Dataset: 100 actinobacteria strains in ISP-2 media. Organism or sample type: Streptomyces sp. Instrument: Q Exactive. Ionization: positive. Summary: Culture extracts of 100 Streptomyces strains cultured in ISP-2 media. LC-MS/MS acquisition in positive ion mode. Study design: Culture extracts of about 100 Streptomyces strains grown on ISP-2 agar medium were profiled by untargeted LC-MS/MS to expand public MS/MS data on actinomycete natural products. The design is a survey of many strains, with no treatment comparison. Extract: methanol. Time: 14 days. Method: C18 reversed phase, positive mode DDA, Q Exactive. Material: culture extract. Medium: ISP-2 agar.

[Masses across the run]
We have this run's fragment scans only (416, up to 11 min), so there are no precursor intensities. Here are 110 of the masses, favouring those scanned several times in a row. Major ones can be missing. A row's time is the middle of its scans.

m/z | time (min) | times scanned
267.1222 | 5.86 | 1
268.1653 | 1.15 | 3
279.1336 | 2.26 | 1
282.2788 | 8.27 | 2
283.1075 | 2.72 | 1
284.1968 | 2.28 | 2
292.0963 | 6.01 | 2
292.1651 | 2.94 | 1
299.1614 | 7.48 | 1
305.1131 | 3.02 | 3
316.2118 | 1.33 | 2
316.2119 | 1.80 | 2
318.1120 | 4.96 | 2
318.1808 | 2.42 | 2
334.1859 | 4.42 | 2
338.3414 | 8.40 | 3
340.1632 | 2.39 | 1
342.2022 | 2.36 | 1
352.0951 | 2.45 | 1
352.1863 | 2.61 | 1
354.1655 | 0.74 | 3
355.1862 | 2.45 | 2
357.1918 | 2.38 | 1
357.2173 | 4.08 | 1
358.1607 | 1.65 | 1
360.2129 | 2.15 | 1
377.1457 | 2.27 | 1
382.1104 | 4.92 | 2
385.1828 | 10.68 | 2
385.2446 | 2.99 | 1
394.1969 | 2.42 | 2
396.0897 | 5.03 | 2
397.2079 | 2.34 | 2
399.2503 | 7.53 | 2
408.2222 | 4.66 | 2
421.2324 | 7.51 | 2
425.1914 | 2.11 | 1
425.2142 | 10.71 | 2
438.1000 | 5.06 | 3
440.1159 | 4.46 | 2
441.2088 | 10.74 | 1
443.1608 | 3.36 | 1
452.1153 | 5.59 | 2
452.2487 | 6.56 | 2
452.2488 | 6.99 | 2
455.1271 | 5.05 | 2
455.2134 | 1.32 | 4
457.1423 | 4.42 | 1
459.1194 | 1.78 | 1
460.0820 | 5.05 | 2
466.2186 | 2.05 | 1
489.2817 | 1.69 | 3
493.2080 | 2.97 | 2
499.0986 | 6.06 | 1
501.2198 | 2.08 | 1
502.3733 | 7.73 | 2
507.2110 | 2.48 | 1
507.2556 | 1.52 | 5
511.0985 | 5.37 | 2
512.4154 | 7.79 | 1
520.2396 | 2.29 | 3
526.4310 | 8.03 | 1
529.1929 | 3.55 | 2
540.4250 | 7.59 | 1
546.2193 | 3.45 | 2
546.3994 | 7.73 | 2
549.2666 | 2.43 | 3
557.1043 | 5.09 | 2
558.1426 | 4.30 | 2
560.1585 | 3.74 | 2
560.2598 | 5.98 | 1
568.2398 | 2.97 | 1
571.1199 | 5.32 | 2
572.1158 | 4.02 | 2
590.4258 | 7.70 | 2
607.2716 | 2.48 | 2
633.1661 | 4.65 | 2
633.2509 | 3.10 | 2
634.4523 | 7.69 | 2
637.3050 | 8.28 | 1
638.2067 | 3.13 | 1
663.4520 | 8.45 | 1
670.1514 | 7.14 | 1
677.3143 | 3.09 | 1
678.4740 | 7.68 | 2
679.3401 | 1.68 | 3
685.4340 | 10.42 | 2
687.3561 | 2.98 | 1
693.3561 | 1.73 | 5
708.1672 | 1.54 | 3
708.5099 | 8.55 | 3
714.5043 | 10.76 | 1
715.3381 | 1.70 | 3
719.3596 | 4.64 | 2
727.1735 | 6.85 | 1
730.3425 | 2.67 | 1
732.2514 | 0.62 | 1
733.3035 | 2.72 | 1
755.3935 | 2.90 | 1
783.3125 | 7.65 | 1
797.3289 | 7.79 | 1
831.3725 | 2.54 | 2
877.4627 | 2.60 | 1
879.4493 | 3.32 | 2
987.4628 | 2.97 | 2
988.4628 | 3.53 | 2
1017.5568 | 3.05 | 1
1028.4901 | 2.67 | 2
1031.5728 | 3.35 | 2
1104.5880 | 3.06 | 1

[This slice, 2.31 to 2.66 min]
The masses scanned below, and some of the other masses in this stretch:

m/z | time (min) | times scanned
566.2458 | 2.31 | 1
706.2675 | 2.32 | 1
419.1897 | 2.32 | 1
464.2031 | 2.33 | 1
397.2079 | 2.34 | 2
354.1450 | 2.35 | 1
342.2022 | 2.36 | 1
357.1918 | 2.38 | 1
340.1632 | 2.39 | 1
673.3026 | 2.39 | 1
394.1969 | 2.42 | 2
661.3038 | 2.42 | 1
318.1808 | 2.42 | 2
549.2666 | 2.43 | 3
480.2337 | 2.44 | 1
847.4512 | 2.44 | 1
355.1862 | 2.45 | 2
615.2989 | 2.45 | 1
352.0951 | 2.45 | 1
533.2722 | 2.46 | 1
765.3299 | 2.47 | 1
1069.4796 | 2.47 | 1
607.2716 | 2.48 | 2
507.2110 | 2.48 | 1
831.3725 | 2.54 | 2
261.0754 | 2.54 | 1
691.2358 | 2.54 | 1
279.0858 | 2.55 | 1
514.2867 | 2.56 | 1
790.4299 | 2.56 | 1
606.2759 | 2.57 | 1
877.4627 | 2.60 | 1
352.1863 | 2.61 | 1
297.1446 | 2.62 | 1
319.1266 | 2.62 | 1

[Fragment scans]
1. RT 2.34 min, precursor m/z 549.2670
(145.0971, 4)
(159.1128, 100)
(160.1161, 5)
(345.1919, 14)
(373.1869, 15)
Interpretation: Candidate ion formulas, none certain: C27H42N4O4PS+, score 0.12.

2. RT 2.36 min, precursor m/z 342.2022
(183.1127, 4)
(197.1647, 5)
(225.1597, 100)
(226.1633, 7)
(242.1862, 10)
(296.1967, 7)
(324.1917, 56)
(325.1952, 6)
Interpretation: Ion C16H28N3O5+, likely [M+H]+ of C16H27N3O5; structure open.
Assigned peaks: 183.1127 C9H15N2O2+; 197.1647 C11H21N2O+; 225.1597 C12H21N2O2+; 242.1862 C12H24N3O2+; 296.1967 C15H26N3O3+ (loss of CH2O2); 324.1917 C16H26N3O4+ (loss of H2O)

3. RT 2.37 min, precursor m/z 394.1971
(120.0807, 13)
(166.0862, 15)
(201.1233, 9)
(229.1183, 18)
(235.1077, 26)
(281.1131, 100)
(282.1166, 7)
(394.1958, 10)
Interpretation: Ion C19H28N3O6+, likely [M+H]+ of C19H27N3O6; structure open.
Assigned peaks: 120.0807 C8H10N+; 166.0862 C9H12NO2+; 201.1233 C9H17N2O3+; 229.1183 C10H17N2O4+; 235.1077 C12H15N2O3+; 281.1131 C13H17N2O5+; 394.1958 C19H28N3O6+ precursor

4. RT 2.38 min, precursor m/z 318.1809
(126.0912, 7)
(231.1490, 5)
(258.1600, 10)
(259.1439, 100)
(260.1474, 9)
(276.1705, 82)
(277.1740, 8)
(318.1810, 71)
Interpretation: Ion C17H24N3O3+, likely [M+H]+ of C17H23N3O3; structure open. Class: Carboxylic acids and derivatives.
Assigned peaks: 126.0912 C7H12NO+; 231.1490 C14H19N2O+ (loss of C3H5NO2); 258.1600 C15H20N3O+ (loss of C2H4O2); 259.1439 C15H19N2O2+ (loss of C2H5NO); 276.1705 C15H22N3O2+ (loss of C2H2O); 318.1810 C17H24N3O3+ precursor
Candidates for C17H23N3O3 [M+H]+, with the chance of each: CC(=O)NCCCCC1NC(=O)C(Cc2ccccc2)NC1=O (in silico), p=0.17; other, p=0.83

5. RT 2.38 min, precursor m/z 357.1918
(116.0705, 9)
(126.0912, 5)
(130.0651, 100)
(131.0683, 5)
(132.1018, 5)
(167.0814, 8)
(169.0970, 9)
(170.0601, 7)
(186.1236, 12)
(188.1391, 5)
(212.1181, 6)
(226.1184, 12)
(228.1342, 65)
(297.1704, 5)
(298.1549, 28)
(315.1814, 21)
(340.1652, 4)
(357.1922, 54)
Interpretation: Ion C19H25N4O3+, likely [M+H]+ of C19H24N4O3; structure open.
Assigned peaks: 116.0705 C5H10NO2+; 126.0912 C7H12NO+; 130.0651 C9H8N+; 132.1018 C6H14NO2+; 167.0814 C8H11N2O2+; 169.0970 C8H13N2O2+; 170.0601 C11H8NO+; 186.1236 C8H16N3O2+; 188.1391 C8H18N3O2+; 212.1181 C13H14N3+; 226.1184 C10H16N3O3+; 228.1342 C10H18N3O3+; 297.1704 C17H21N4O+ (loss of C2H4O2); 298.1549 C17H20N3O2+ (loss of C2H5NO); 315.1814 C17H23N4O2+ (loss of C2H2O); 340.1652 C19H22N3O3+ (loss of NH3); 357.1922 C19H25N4O3+ precursor
Candidates for C19H24N4O3 [M+H]+, with the chance of each: CC(=O)NCCCCC1NC(=O)C(Cc2c[nH]c3ccccc23)NC1=O (in silico), p=0.16; other, p=0.84

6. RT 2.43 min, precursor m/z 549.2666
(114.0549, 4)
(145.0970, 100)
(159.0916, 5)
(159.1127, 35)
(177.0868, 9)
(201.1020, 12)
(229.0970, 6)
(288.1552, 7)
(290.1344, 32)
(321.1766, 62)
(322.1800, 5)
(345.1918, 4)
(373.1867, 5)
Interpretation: Candidate ion formulas, none certain: C25H37N6O8+, score 0.08. Fragments with one fitting formula: 145.0970 C6H13N2O2+.

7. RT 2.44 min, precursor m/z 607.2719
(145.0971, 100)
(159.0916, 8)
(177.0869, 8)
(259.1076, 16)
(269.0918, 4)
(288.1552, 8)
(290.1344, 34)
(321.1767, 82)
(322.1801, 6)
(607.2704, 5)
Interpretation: Candidate ion formulas, none certain: C26H43N2O14+, score 0.18; C27H39N6O10+, score 0.08. Fragments with one fitting formula: 159.0916 C10H11N2+, 145.0971 C6H13N2O2+.

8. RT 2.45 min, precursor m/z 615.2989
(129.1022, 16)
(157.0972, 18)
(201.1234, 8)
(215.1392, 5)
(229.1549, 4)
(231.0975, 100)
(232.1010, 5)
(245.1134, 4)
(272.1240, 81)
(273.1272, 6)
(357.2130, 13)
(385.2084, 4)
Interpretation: Ion formula probably C31H43N4O9+. A better scan would help confirm this.
Assigned peaks: 129.1022 C6H13N2O+; 157.0972 C7H13N2O2+; 201.1234 C9H17N2O3+; 215.1392 C10H19N2O3+; 229.1549 C11H21N2O3+; 231.0975 C9H15N2O5+; 245.1134 C10H17N2O5+; 272.1240 C11H18N3O5+; 385.2084 C17H29N4O6+

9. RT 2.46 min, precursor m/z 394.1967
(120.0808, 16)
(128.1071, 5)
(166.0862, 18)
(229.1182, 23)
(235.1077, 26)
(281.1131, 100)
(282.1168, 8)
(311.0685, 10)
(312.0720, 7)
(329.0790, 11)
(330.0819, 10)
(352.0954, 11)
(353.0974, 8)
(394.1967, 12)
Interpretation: Ion C19H28N3O6+, likely [M+H]+ of C19H27N3O6; structure open.
Assigned peaks: 120.0808 C8H10N+; 128.1071 C7H14NO+; 166.0862 C9H12NO2+; 229.1182 C10H17N2O4+; 235.1077 C12H15N2O3+; 281.1131 C13H17N2O5+; 394.1967 C19H28N3O6+ precursor

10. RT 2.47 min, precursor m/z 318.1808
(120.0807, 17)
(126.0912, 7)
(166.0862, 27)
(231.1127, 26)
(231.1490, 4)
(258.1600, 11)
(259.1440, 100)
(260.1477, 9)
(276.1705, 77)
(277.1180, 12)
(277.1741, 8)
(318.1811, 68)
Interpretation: Ion C17H24N3O3+, likely [M+H]+ of C17H23N3O3; structure open. Class: Carboxylic acids and derivatives.
Assigned peaks: 120.0807 C8H10N+; 126.0912 C7H12NO+; 166.0862 C9H12NO2+; 231.1127 C13H15N2O2+ (loss of C4H9NO); 231.1490 C14H19N2O+ (loss of C3H5NO2); 258.1600 C15H20N3O+ (loss of C2H4O2); 259.1440 C15H19N2O2+ (loss of C2H5NO); 276.1705 C15H22N3O2+ (loss of C2H2O); 318.1811 C17H24N3O3+ precursor
Candidates for C17H23N3O3 [M+H]+, with the chance of each: CC(=O)NCCCCC1NC(=O)C(Cc2ccccc2)NC1=O (in silico), p=0.17; other, p=0.83

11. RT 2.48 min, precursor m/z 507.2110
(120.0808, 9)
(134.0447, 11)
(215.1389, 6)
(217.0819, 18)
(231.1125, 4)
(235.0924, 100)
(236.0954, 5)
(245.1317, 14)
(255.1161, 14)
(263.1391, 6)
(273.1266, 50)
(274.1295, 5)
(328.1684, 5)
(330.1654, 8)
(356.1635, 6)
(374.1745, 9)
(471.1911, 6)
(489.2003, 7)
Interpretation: Candidate ion formulas, none certain: C28H31N2O7+, score 0.27. Fragments with one fitting formula: 120.0808 C8H10N+.

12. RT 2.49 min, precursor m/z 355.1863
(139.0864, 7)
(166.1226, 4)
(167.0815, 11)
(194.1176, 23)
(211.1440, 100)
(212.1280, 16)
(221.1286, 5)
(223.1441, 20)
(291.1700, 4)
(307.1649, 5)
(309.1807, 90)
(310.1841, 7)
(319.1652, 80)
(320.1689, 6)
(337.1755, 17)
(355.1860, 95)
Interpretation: Tentatively CC(C)CC1C(=O)N2CCCC2C2(O)OC(C(=O)O)(C(C)C)C(=O)N12 or a related isomer (C17H26N2O6, [M+H]+).
Assigned peaks: 139.0864 C7H11N2O+; 166.1226 C10H16NO+; 167.0815 C8H11N2O2+; 194.1176 C11H16NO2+; 211.1440 C11H19N2O2+; 212.1280 C11H18NO3+; 221.1286 C12H17N2O2+; 223.1441 C12H19N2O2+; 291.1700 C16H23N2O3+ (loss of CH2O2 + H2O); 307.1649 C16H23N2O4+ (loss of CH4O2); 309.1807 C16H25N2O4+ (loss of CH2O2); 319.1652 C17H23N2O4+ (loss of 2 H2O); 337.1755 C17H25N2O5+ (loss of H2O); 355.1860 C17H27N2O6+ precursor
Candidates for C17H26N2O6 [M+H]+, with the chance of each: CC(C)CC1C(=O)N2CCCC2C2(O)OC(C(=O)O)(C(C)C)C(=O)N12, p=0.27; other, p=0.73

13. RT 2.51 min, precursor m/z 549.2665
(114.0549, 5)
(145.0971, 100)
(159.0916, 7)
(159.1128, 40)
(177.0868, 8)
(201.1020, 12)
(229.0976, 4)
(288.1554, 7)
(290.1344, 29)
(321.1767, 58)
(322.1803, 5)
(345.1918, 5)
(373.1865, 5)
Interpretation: Candidate ion formulas, none certain: C24H41N2O12+, score 0.14; C25H37N6O8+, score 0.10. Fragments with one fitting formula: 159.0916 C10H11N2+, 145.0971 C6H13N2O2+, 114.0549 C5H8NO2+.

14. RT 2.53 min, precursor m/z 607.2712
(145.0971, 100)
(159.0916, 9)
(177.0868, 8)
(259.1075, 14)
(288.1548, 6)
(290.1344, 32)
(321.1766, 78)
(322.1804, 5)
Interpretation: Fragments with one fitting formula: 159.0916 C10H11N2+, 145.0971 C6H13N2O2+.

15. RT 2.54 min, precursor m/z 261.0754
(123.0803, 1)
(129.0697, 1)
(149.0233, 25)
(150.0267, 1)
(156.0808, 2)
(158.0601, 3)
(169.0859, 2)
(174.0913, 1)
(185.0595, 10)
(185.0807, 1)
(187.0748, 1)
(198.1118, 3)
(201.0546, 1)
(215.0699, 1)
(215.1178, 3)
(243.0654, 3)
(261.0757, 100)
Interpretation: Ion formula C14H13O5+; adduct and structure open.
Assigned peaks: 129.0697 C10H9+; 149.0233 C8H5O3+; 185.0595 C12H9O2+ (loss of C2H4O3); 187.0748 C12H11O2+ (loss of C2H2O3); 201.0546 C12H9O3+ (loss of C2H4O2); 215.0699 C13H11O3+ (loss of CH2O2); 243.0654 C14H11O4+ (loss of H2O); 261.0757 C14H13O5+ precursor

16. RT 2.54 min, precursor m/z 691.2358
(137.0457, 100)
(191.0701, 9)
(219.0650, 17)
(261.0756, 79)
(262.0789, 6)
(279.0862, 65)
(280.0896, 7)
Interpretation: Formula C24H42N4O17S ([M+H]+), rings plus double bonds: 6. No structure assigned.
Assigned peaks: 137.0457 C5H5N4O+; 191.0701 C11H11O3+; 219.0650 C12H11O4+

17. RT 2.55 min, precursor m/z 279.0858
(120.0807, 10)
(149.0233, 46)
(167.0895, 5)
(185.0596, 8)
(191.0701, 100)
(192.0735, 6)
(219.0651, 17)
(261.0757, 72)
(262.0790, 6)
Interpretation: Ion C14H15O6+, likely [M+H]+ of C14H14O6; structure open.
Assigned peaks: 149.0233 C8H5O3+; 185.0596 C12H9O2+ (loss of C2H6O4); 191.0701 C11H11O3+ (loss of C3H4O3); 219.0651 C12H11O4+ (loss of C2H4O2); 261.0757 C14H13O5+ (loss of H2O)
Candidates for C14H14O6 [M+H]+, with the chance of each: Alternaritin D, Cc1cc(O)cc2oc(CC(O)CC(=O)O)cc(=O)c12, p=0.34; Cc1cc(O)c2c(=O)cc(CC(O)CC(=O)O)oc2c1 (in silico), p=0.03; other, p=0.63

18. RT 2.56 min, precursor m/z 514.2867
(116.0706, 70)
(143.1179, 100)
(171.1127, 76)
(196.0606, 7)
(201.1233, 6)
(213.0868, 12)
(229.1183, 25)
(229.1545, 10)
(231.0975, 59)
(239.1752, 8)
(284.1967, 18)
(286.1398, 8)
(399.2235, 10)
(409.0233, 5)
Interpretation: Ion C23H40N5O8+, likely [M+H]+ of C23H39N5O8; structure open.
Assigned peaks: 116.0706 C5H10NO2+; 143.1179 C7H15N2O+; 171.1127 C8H15N2O2+; 196.0606 C9H10NO4+; 201.1233 C9H17N2O3+; 213.0868 C9H13N2O4+; 229.1183 C10H17N2O4+; 229.1545 C11H21N2O3+; 231.0975 C9H15N2O5+; 239.1752 C13H23N2O2+; 284.1967 C14H26N3O3+; 286.1398 C12H20N3O5+; 399.2235 C18H31N4O6+

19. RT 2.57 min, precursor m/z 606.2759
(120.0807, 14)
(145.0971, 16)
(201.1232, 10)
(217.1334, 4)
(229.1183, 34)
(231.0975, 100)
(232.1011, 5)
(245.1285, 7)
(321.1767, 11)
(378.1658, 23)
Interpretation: Ion C28H40N5O10+, likely [M+H]+ of C28H39N5O10; structure open.
Assigned peaks: 120.0807 C8H10N+; 145.0971 C6H13N2O2+; 201.1232 C9H17N2O3+; 217.1334 C13H17N2O+; 229.1183 C10H17N2O4+; 231.0975 C9H15N2O5+; 245.1285 C14H17N2O2+; 321.1767 C12H25N4O6+; 378.1658 C18H24N3O6+
Candidates for C28H39N5O10 [M+H]+, with the chance of each: CC(C)C(N)C(=O)NC(CCC(=O)O)C(=O)NC(Cc1ccccc1)C(=O)N1CCCC1C(=O)NC(CC(=O)O)C(=O)O (in silico), p=0.13; other, p=0.87

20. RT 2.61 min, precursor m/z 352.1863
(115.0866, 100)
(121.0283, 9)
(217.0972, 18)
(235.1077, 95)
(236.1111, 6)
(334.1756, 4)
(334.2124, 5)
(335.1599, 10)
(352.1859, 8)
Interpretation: Ion C17H26N3O5+, likely [M+H]+ of C17H25N3O5; structure open.
Assigned peaks: 115.0866 C5H11N2O+; 121.0283 C7H5O2+; 217.0972 C12H13N2O2+; 235.1077 C12H15N2O3+; 334.1756 C17H24N3O4+ (loss of H2O); 335.1599 C17H23N2O5+ (loss of NH3); 352.1859 C17H26N3O5+ precursor

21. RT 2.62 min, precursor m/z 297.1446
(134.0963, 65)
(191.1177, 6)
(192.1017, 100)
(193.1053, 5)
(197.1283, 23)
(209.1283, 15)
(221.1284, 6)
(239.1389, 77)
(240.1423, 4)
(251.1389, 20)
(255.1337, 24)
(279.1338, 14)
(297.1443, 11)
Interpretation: Ion C14H21N2O5+, likely [M+H]+ of C14H20N2O5; structure open. Class: Carboxylic acids and derivatives.
Assigned peaks: 134.0963 C9H12N+; 191.1177 C11H15N2O+; 192.1017 C11H14NO2+; 197.1283 C10H17N2O2+; 209.1283 C11H17N2O2+ (loss of C3H4O3); 221.1284 C12H17N2O2+ (loss of C2H4O3); 239.1389 C12H19N2O3+ (loss of C2H2O2); 251.1389 C13H19N2O3+ (loss of CH2O2); 255.1337 C12H19N2O4+ (loss of C2H2O); 279.1338 C14H19N2O4+ (loss of H2O); 297.1443 C14H21N2O5+ precursor
Candidates for C14H20N2O5 [M+H]+, with the chance of each: CC(=O)NC(CCCCn1cccc1C(=O)CO)C(=O)O (in silico), p=0.11; CC(=O)NC(CCCCn1c(C=O)ccc1CO)C(=O)O (in silico), p=0.03; other, p=0.86

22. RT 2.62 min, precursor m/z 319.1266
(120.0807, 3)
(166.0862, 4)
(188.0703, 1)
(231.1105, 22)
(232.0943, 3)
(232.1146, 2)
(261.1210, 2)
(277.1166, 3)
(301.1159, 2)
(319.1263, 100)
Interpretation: Appears at about the same time as scan 21, and the two masses fit one molecule, C14H20N2O5, as [M+H]+ there and [M+Na]+ here. So this ion is probably C14H20N2NaO5+.
Assigned peaks: 120.0807 C8H10N+; 166.0862 C9H12NO2+; 188.0703 C11H10NO2+; 231.1105 C11H16N2NaO2+ (loss of C3H4O3); 232.0943 C11H15NNaO3+ (loss of C3H5NO2); 261.1210 C12H18N2NaO3+ (loss of C2H2O2); 277.1166 C12H18N2NaO4+ (loss of C2H2O); 301.1159 C14H18N2NaO4+ (loss of H2O); 319.1263 C14H20N2NaO5+ precursor

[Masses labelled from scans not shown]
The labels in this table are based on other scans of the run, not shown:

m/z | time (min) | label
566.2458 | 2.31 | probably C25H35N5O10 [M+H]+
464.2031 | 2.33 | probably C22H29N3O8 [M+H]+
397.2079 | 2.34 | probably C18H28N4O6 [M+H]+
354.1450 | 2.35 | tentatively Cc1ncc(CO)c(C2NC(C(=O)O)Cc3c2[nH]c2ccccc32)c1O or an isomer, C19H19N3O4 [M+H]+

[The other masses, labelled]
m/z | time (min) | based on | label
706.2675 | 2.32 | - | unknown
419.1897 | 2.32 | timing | probably [M+Na]+ of the molecule that gives 397.2079 (C18H28N4O6)
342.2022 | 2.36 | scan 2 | probably C16H27N3O5 [M+H]+
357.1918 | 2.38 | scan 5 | probably C19H24N4O3 [M+H]+
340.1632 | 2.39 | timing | probably [M+Na]+ of the molecule that gives 318.1808 (C17H23N3O3)
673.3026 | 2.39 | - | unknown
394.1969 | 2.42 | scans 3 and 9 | probably C19H27N3O6 [M+H]+
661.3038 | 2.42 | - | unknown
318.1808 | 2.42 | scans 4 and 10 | probably C17H23N3O3 [M+H]+
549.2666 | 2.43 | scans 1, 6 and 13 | unknown
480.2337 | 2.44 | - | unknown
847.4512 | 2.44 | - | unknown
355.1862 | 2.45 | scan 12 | tentatively CC(C)CC1C(=O)N2CCCC2C2(O)OC(C(=O)O)(C(C)C)C(=O)N12 or an isomer, C17H26N2O6 [M+H]+
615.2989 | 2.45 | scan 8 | tentatively C31H43N4O9+
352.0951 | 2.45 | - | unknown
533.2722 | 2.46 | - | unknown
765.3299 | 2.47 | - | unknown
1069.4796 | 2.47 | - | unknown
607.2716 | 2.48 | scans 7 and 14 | unknown
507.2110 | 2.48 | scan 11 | unknown
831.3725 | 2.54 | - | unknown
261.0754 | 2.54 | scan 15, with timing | probably [M+H-H2O]+ of the molecule that gives 279.0858 (C14H14O6)
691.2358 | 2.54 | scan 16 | probably C24H42N4O17S [M+H]+
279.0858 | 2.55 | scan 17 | probably C14H14O6 [M+H]+
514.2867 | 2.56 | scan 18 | probably C23H39N5O8 [M+H]+
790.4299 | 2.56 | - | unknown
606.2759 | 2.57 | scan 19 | probably C28H39N5O10 [M+H]+
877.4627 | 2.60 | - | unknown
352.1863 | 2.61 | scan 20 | probably C17H25N3O5 [M+H]+
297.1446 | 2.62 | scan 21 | probably C14H20N2O5 [M+H]+
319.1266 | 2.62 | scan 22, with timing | probably [M+Na]+ of the molecule that gives 297.1446 (C14H20N2O5)

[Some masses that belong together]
- At 2.34 min, 2 masses probably come from one molecule, C18H28N4O6: 397.2079 [M+H]+ and 419.1897 [M+Na]+.
- At 2.42 min, 2 masses probably come from one molecule, C17H23N3O3: 318.1808 [M+H]+ and 340.1632 [M+Na]+.
- At 2.55 min, 2 masses probably come from one molecule, C14H14O6: 279.0858 [M+H]+ and 261.0754 [M+H-H2O]+.
- At 2.62 min, 2 masses probably come from one molecule, C14H20N2O5: 297.1446 [M+H]+ and 319.1266 [M+Na]+.